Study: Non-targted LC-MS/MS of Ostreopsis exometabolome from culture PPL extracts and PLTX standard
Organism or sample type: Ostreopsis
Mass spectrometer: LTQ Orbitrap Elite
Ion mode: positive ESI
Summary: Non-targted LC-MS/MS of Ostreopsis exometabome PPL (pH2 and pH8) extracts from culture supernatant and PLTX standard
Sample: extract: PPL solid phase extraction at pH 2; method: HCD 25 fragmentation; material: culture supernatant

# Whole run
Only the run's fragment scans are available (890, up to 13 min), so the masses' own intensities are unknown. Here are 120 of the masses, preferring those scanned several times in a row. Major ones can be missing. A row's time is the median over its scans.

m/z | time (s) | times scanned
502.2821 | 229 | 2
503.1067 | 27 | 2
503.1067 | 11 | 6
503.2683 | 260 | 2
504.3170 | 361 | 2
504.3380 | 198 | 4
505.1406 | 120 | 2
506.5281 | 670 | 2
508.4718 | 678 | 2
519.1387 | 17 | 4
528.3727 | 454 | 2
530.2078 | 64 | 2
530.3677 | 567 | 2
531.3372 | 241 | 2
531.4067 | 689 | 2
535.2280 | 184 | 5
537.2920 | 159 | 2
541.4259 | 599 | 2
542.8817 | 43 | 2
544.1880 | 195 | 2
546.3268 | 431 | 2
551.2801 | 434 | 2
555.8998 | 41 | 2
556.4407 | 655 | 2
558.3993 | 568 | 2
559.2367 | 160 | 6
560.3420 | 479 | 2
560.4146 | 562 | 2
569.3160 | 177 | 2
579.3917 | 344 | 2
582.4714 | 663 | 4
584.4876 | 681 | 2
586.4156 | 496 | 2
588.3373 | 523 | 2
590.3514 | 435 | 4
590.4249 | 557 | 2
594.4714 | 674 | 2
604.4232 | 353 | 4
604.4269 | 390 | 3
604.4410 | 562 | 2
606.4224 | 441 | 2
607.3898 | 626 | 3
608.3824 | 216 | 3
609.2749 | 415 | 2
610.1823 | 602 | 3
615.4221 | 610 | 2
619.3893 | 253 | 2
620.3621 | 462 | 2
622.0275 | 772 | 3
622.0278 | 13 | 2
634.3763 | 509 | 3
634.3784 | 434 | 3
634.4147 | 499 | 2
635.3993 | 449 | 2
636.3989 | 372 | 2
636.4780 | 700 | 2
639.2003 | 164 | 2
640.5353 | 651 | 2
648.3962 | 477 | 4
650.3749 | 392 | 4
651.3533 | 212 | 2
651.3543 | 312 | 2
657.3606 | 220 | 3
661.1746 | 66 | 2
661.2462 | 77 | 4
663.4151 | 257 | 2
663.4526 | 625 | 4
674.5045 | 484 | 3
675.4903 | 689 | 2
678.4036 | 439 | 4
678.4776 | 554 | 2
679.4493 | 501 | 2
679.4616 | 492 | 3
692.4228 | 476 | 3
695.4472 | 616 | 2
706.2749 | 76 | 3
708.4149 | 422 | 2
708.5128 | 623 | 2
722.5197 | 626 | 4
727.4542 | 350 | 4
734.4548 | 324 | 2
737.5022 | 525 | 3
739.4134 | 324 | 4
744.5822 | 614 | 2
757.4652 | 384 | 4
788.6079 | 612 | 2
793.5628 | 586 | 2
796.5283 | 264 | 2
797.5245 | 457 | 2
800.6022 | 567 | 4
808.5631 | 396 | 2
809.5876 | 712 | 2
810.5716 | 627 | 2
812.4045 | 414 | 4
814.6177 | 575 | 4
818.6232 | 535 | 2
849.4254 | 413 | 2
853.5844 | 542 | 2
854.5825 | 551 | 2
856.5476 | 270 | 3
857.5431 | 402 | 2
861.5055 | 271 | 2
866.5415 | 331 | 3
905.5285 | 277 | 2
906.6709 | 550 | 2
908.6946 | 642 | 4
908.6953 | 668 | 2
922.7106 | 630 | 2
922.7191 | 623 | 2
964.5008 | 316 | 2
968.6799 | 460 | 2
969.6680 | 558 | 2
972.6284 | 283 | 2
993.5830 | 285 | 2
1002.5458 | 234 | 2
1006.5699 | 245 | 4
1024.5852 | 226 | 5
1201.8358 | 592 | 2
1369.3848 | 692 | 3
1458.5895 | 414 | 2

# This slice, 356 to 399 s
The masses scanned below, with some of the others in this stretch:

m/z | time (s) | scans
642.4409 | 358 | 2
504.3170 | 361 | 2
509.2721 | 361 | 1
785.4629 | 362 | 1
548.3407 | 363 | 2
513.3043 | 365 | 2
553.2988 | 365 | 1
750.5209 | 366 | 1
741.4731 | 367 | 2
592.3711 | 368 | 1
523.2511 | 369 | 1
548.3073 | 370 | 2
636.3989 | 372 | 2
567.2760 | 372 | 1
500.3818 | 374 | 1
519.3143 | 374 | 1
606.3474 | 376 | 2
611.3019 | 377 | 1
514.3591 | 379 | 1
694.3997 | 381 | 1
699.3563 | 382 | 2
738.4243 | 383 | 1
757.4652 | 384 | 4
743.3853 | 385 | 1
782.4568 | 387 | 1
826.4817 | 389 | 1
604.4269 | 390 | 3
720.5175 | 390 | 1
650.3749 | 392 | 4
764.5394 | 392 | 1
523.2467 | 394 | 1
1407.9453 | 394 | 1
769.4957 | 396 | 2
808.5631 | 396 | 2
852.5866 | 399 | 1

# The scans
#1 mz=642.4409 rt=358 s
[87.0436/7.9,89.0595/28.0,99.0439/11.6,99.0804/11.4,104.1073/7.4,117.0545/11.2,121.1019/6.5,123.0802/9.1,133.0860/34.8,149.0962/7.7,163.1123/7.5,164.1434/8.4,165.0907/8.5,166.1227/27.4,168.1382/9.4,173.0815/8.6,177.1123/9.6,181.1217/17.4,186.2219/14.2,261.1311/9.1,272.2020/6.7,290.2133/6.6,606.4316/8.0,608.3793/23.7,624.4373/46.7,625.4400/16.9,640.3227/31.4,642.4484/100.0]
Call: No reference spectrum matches. No confident formula. By mass alone: 168.1382 C10H18NO+, 166.1227 C10H16NO+, 164.1434 C11H18N+, 163.1123 C11H15O+, 149.0962 C10H13O+, 123.0802 C8H11O+, 117.0545 C5H9O3+, 104.1073 C5H14NO+, 99.0804 C6H11O+, 99.0439 C5H7O2+, 89.0595 C4H9O2+, 87.0436 C4H7O2+. Commonly read as 104.1073 (choline), 89.0595 (polyethylene glycol unit), though other structures fit.

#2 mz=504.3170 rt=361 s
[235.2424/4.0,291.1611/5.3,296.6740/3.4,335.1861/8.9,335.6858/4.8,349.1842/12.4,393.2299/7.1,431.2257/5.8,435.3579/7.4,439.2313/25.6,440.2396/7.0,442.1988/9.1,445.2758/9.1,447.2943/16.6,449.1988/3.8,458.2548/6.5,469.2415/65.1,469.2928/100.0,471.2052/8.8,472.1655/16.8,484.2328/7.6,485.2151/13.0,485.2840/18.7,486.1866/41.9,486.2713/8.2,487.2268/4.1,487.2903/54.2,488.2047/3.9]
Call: Ion formula C25H46NO9+; adduct and structure open. A better scan would help confirm this. Some main peaks are unassigned, so the spectrum may be mixed.

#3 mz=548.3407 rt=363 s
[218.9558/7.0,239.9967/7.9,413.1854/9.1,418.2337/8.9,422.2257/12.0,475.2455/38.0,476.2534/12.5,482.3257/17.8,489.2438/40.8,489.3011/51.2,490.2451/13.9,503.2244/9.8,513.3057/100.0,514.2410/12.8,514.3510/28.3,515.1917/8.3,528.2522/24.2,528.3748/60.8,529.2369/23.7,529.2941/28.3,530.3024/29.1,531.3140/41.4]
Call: Ion formula probably C27H50NO10+. A better scan would help confirm this.

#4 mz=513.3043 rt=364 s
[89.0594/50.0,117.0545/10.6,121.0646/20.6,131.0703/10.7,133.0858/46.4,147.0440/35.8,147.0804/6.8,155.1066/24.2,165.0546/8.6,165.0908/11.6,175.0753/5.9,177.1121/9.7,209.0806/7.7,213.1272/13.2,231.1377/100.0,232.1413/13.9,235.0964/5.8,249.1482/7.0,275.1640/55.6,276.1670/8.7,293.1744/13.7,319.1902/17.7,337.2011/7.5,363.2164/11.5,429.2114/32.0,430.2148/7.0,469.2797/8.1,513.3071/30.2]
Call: Ion formula probably C27H45O9+. (p = 0.56).
Peaks: 89.0594 = C4H9O2+ | 117.0545 = C5H9O3+ | 121.0646 = C8H9O+ | 131.0703 = C6H11O3+ | 147.0440 = C9H7O2+ | 147.0804 = C10H11O+ | 155.1066 = C9H15O2+ | 165.0546 = C9H9O3+ | 165.0908 = C10H13O2+ | 175.0753 = C11H11O2+ | 177.1121 = C8H17O4+ | 209.0806 = C11H13O4+ | 213.1272 = C15H17O+ | 231.1377 = C15H19O2+ | 235.0964 = C13H15O4+ | 249.1482 = C15H21O3+ | 275.1640 = C17H23O3+ | 293.1744 = C17H25O4+ | 319.1902 = C19H27O4+ (C8H18O5 lost) | 337.2011 = C19H29O5+ (C8H16O4 lost) | 363.2164 = C21H31O5+ (C6H14O4 lost) | 429.2114 = C21H33O9+ (C6H12 lost) | 469.2797 = C25H41O8+ (C2H4O lost) | 513.3071 = C27H45O9+ (precursor)

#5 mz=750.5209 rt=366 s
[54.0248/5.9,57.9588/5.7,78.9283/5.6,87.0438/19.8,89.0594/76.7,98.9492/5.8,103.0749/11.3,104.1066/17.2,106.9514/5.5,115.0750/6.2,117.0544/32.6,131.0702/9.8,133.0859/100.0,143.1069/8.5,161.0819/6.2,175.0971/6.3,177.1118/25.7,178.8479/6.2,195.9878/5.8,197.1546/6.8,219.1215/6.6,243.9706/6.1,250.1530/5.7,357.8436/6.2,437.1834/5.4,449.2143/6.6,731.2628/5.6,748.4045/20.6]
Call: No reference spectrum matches. No confident formula. By mass alone: 161.0819 C8H9N4+, 143.1069 C8H15O2+, 131.0702 C6H11O3+, 117.0544 C5H9O3+, 104.1066 C5H14NO+, 89.0594 C4H9O2+, 87.0438 C4H7O2+. Commonly read as 104.1066 (choline), 89.0594 (polyethylene glycol unit), though other structures fit.

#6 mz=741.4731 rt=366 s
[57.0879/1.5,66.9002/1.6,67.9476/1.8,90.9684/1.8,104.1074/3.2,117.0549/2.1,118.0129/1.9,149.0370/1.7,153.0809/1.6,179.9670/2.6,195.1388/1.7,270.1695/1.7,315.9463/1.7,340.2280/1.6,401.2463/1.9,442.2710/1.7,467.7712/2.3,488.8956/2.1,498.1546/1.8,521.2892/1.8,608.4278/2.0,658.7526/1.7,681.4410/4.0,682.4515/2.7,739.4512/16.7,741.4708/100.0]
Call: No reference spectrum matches. No confident formula. By mass alone: 117.0549 C5H9O3+, 104.1074 C5H14NO+. Commonly read as 104.1074 (choline), though other structures fit.

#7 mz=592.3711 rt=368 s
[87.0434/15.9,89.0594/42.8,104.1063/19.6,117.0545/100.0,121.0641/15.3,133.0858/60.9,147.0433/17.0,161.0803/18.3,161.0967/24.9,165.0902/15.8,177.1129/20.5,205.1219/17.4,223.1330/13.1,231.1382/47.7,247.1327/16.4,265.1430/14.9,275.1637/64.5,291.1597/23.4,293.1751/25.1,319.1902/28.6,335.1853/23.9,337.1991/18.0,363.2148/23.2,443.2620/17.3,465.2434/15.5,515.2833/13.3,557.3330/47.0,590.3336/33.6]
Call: C29H54NO11+; most likely C29H50O11 as [M+NH4]+. No structure assigned. A better scan would help confirm this. (p = 0.76).
Peaks: 87.0434 = C4H7O2+ | 89.0594 = C4H9O2+ | 117.0545 = C5H9O3+ | 121.0641 = C8H9O+ | 147.0433 = C9H7O2+ | 161.0803 = C7H13O4+ | 161.0967 = C11H13O+ | 165.0902 = C10H13O2+ | 205.1219 = C13H17O2+ | 223.1330 = C13H19O3+ | 231.1382 = C15H19O2+ | 247.1327 = C15H19O3+ | 265.1430 = C15H21O4+ | 275.1637 = C17H23O3+ | 291.1597 = C17H23O4+ | 293.1751 = C17H25O4+ | 319.1902 = C19H27O4+ | 443.2620 = C23H39O8+ (C6H15NO3 lost) | 515.2833 = C26H43O10+ | 557.3330 = C29H49O10+ (H2O + NH3 lost)

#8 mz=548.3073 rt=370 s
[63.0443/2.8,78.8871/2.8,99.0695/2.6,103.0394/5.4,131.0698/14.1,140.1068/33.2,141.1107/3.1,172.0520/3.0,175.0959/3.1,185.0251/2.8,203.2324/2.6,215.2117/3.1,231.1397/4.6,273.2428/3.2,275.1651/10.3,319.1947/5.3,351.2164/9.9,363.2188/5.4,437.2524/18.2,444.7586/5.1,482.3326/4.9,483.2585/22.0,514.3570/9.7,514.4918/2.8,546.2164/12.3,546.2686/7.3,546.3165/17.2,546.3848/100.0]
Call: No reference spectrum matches. No confident formula. By mass alone: 140.1068 C8H14NO+, 103.0394 C4H7O3+.

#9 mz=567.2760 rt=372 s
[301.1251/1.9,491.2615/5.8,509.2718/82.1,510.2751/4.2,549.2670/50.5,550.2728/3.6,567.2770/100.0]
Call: C27H44NaO11+; most likely C27H44O11 as [M+Na]+. No structure assigned. (p = 0.94). Likely class: Steroids and steroid derivatives.
Chance of each structure for C27H44O11 [M+Na]+: CC12CCC(C3(O)OC(C(=O)O)C(O)C(O)C3O)CC1CCC1C2C(O)CC2(C)C1CCC2(O)C(O)CO (10%) | not listed (90%)
Peaks: 549.2670 = C27H42NaO10+ (H2O lost) | 567.2770 = C27H44NaO11+ (precursor)

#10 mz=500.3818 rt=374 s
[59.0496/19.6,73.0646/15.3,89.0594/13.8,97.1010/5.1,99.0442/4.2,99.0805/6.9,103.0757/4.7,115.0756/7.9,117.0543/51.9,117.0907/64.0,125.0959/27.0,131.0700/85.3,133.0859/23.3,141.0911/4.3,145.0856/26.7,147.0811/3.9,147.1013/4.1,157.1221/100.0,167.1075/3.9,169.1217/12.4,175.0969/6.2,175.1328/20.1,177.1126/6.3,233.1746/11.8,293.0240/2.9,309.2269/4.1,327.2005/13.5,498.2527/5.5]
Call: [M+NH4]+ of C24H50O9; best candidate, uncertain: PPG (8), CC(O)COC(C)COC(C)COC(C)COC(C)COC(C)COC(C)COC(C)CO. A better scan would help confirm this. (p = 0.68).
Chance of each structure for C24H50O9 [M+NH4]+: PPG (8), CC(O)COC(C)COC(C)COC(C)COC(C)COC(C)COC(C)COC(C)CO (68%) | not listed (32%)
Peaks: 59.0496 = C3H7O+ | 73.0646 = C4H9O+ | 89.0594 = C4H9O2+ | 97.1010 = C7H13+ | 99.0442 = C5H7O2+ | 99.0805 = C6H11O+ | 103.0757 = C5H11O2+ | 115.0756 = C6H11O2+ | 117.0543 = C5H9O3+ | 117.0907 = C6H13O2+ | 125.0959 = C8H13O+ | 131.0700 = C6H11O3+ | 141.0911 = C8H13O2+ | 145.0856 = C7H13O3+ | 147.1013 = C7H15O3+ | 157.1221 = C9H17O2+ | 169.1217 = C10H17O2+ | 175.0969 = C8H15O4+ | 175.1328 = C9H19O3+ | 177.1126 = C8H17O4+ | 233.1746 = C12H25O4+ | 309.2269 = C15H33O6+ (C9H21NO3 lost) | 327.2005 = C14H31O8+ (C10H23NO lost)

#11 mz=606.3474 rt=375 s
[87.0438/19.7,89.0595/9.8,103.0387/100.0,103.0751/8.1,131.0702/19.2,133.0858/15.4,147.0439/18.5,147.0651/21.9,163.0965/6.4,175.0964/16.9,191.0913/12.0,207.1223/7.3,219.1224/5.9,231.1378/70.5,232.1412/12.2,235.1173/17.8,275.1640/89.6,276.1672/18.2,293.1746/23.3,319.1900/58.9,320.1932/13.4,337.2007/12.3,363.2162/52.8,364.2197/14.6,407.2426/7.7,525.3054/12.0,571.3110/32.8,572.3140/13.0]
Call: C29H52NO12+; most likely C29H48O12 as [M+NH4]+. No structure assigned. (p = 0.91).
Peaks: 87.0438 = C4H7O2+ | 89.0595 = C4H9O2+ | 103.0387 = C4H7O3+ | 103.0751 = C5H11O2+ | 131.0702 = C6H11O3+ | 147.0439 = C9H7O2+ | 147.0651 = C6H11O4+ | 163.0965 = C7H15O4+ | 175.0964 = C8H15O4+ | 191.0913 = C8H15O5+ | 207.1223 = C9H19O5+ | 219.1224 = C10H19O5+ | 231.1378 = C15H19O2+ | 235.1173 = C10H19O6+ | 275.1640 = C17H23O3+ | 293.1746 = C17H25O4+ | 319.1900 = C19H27O4+ | 337.2007 = C19H29O5+ | 525.3054 = C28H45O9+ | 571.3110 = C29H47O11+ (H2O + NH3 lost)

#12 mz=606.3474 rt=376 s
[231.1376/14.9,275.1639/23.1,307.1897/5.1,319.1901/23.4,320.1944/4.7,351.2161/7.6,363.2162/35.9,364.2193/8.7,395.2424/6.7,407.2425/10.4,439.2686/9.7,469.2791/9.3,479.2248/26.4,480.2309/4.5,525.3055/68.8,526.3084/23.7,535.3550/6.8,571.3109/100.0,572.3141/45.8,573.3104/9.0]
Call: C29H52NO12+; most likely C29H48O12 as [M+NH4]+. No structure assigned. A better scan would help confirm this. (p = 0.88).
Peaks: 231.1376 = C15H19O2+ | 275.1639 = C17H23O3+ | 307.1897 = C18H27O4+ | 319.1901 = C19H27O4+ | 351.2161 = C20H31O5+ | 395.2424 = C22H35O6+ | 439.2686 = C24H39O7+ (C5H13NO5 lost) | 469.2791 = C25H41O8+ (C4H11NO4 lost) | 525.3055 = C28H45O9+ | 571.3109 = C29H47O11+ (H2O + NH3 lost)

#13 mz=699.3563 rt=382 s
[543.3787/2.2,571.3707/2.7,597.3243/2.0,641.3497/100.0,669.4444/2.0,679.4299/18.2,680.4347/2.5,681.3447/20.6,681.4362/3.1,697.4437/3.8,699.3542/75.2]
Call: Ion formula probably C33H56NaO14+. Another ion of the same compound would help confirm this. (p = 0.51).
Peaks: 681.3447 = C33H54NaO13+ (H2O lost) | 699.3542 = C33H56NaO14+ (precursor)

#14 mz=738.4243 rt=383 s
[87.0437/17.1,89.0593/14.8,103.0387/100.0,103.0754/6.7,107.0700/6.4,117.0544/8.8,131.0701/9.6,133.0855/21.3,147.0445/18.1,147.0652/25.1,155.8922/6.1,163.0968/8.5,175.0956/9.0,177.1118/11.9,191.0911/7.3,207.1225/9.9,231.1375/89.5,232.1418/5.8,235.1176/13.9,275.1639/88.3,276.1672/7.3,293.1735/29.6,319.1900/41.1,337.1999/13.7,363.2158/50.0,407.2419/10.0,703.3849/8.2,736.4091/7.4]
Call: C35H64NO15+; most likely C35H60O15 as [M+NH4]+. No structure assigned. (p = 0.92).
Peaks: 87.0437 = C4H7O2+ | 89.0593 = C4H9O2+ | 103.0387 = C4H7O3+ | 103.0754 = C5H11O2+ | 107.0700 = C4H11O3+ | 117.0544 = C5H9O3+ | 131.0701 = C6H11O3+ | 147.0445 = C9H7O2+ | 147.0652 = C6H11O4+ | 163.0968 = C7H15O4+ | 175.0956 = C8H15O4+ | 177.1118 = C8H17O4+ | 191.0911 = C8H15O5+ | 207.1225 = C9H19O5+ | 231.1375 = C15H19O2+ | 235.1176 = C10H19O6+ | 275.1639 = C17H23O3+ | 293.1735 = C17H25O4+ | 319.1900 = C19H27O4+ | 337.1999 = C19H29O5+ | 363.2158 = C21H31O5+

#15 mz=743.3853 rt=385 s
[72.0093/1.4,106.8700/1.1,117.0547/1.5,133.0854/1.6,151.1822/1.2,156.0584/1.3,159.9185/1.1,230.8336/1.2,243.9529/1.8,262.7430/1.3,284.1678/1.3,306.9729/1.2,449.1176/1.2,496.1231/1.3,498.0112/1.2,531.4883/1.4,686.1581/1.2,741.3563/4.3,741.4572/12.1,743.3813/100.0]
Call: Ion formula probably C35H60NaO15+. Another ion of the same compound would help confirm this.

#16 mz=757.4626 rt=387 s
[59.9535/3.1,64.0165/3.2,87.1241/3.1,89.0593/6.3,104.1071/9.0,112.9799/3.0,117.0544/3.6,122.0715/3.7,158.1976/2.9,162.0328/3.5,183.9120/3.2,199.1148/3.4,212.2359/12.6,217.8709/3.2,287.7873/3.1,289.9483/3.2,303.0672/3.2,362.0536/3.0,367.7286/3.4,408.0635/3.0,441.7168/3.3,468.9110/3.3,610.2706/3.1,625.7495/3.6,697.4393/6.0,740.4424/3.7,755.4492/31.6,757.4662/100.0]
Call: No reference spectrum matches. No confident formula. Neutral losses: C2H4O2 to 697.4393. By mass alone: 117.0544 C5H9O3+, 104.1071 C5H14NO+, 89.0593 C4H9O2+. Commonly read as 104.1071 (choline), 89.0593 (polyethylene glycol unit), though other structures fit.

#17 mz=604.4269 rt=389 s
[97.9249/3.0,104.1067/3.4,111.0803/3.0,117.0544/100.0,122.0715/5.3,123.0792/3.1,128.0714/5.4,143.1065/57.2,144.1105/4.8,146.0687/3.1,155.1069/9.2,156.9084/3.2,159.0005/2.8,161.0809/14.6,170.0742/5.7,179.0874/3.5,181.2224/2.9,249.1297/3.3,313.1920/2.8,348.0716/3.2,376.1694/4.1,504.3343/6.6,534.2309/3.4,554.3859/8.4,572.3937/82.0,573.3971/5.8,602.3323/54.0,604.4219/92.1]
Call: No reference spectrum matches. No confident formula. By mass alone: 155.1069 C9H15O2+, 143.1065 C8H15O2+, 117.0544 C5H9O3+.

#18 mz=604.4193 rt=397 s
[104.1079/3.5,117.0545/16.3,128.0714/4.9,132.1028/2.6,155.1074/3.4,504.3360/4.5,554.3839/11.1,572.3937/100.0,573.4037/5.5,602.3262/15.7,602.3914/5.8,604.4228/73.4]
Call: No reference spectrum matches. Tentative formulas, best first: C35H58NO7+ 0.37. Neutral losses: CH4O to 572.3937. By mass alone: 117.0545 C5H9O3+.

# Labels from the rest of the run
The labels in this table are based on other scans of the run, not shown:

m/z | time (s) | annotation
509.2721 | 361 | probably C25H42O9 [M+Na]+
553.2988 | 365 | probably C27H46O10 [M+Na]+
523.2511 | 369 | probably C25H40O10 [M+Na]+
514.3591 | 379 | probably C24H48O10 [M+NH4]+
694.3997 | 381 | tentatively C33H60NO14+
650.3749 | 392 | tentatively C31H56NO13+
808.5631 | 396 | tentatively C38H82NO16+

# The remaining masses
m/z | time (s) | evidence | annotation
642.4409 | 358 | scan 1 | unknown
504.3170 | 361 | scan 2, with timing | probably [M+NH4]+ of the molecule that gives 509.2721 (C25H42O9)
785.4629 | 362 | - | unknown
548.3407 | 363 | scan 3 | tentatively C27H50NO10+
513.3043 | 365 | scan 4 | tentatively C27H45O9+
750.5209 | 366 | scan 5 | unknown
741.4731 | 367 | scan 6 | unknown
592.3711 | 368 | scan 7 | probably C29H50O11 [M+NH4]+
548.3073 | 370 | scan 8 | unknown
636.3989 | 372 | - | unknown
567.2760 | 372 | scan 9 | probably C27H44O11 [M+Na]+
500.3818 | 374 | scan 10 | tentatively PPG (8), C24H50O9 [M+NH4]+, usually a lab contaminant
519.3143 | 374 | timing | probably [M+Na]+ of the molecule that gives 514.3591 (C24H48O10)
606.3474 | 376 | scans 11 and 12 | probably C29H48O12 [M+NH4]+
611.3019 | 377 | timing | probably [M+Na]+ of the molecule that gives 606.3474 (C29H48O12)
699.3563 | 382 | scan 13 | tentatively C33H56NaO14+
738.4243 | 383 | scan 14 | probably C35H60O15 [M+NH4]+
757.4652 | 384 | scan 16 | unknown
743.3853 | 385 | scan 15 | tentatively C35H60NaO15+
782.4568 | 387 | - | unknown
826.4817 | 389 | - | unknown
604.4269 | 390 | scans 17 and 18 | unknown
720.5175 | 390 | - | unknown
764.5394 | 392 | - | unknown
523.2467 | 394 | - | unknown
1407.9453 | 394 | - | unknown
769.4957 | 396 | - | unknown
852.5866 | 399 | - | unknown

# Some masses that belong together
- At 361 s, 2 masses probably come from one molecule, C25H42O9: 509.2721 [M+Na]+ and 504.3170 [M+NH4]+.
- At 376 s, 2 masses probably come from one molecule, C29H48O12: 606.3474 [M+NH4]+ and 611.3019 [M+Na]+.
- At 379 s, 2 masses probably come from one molecule, C24H48O10: 514.3591 [M+NH4]+ and 519.3143 [M+Na]+.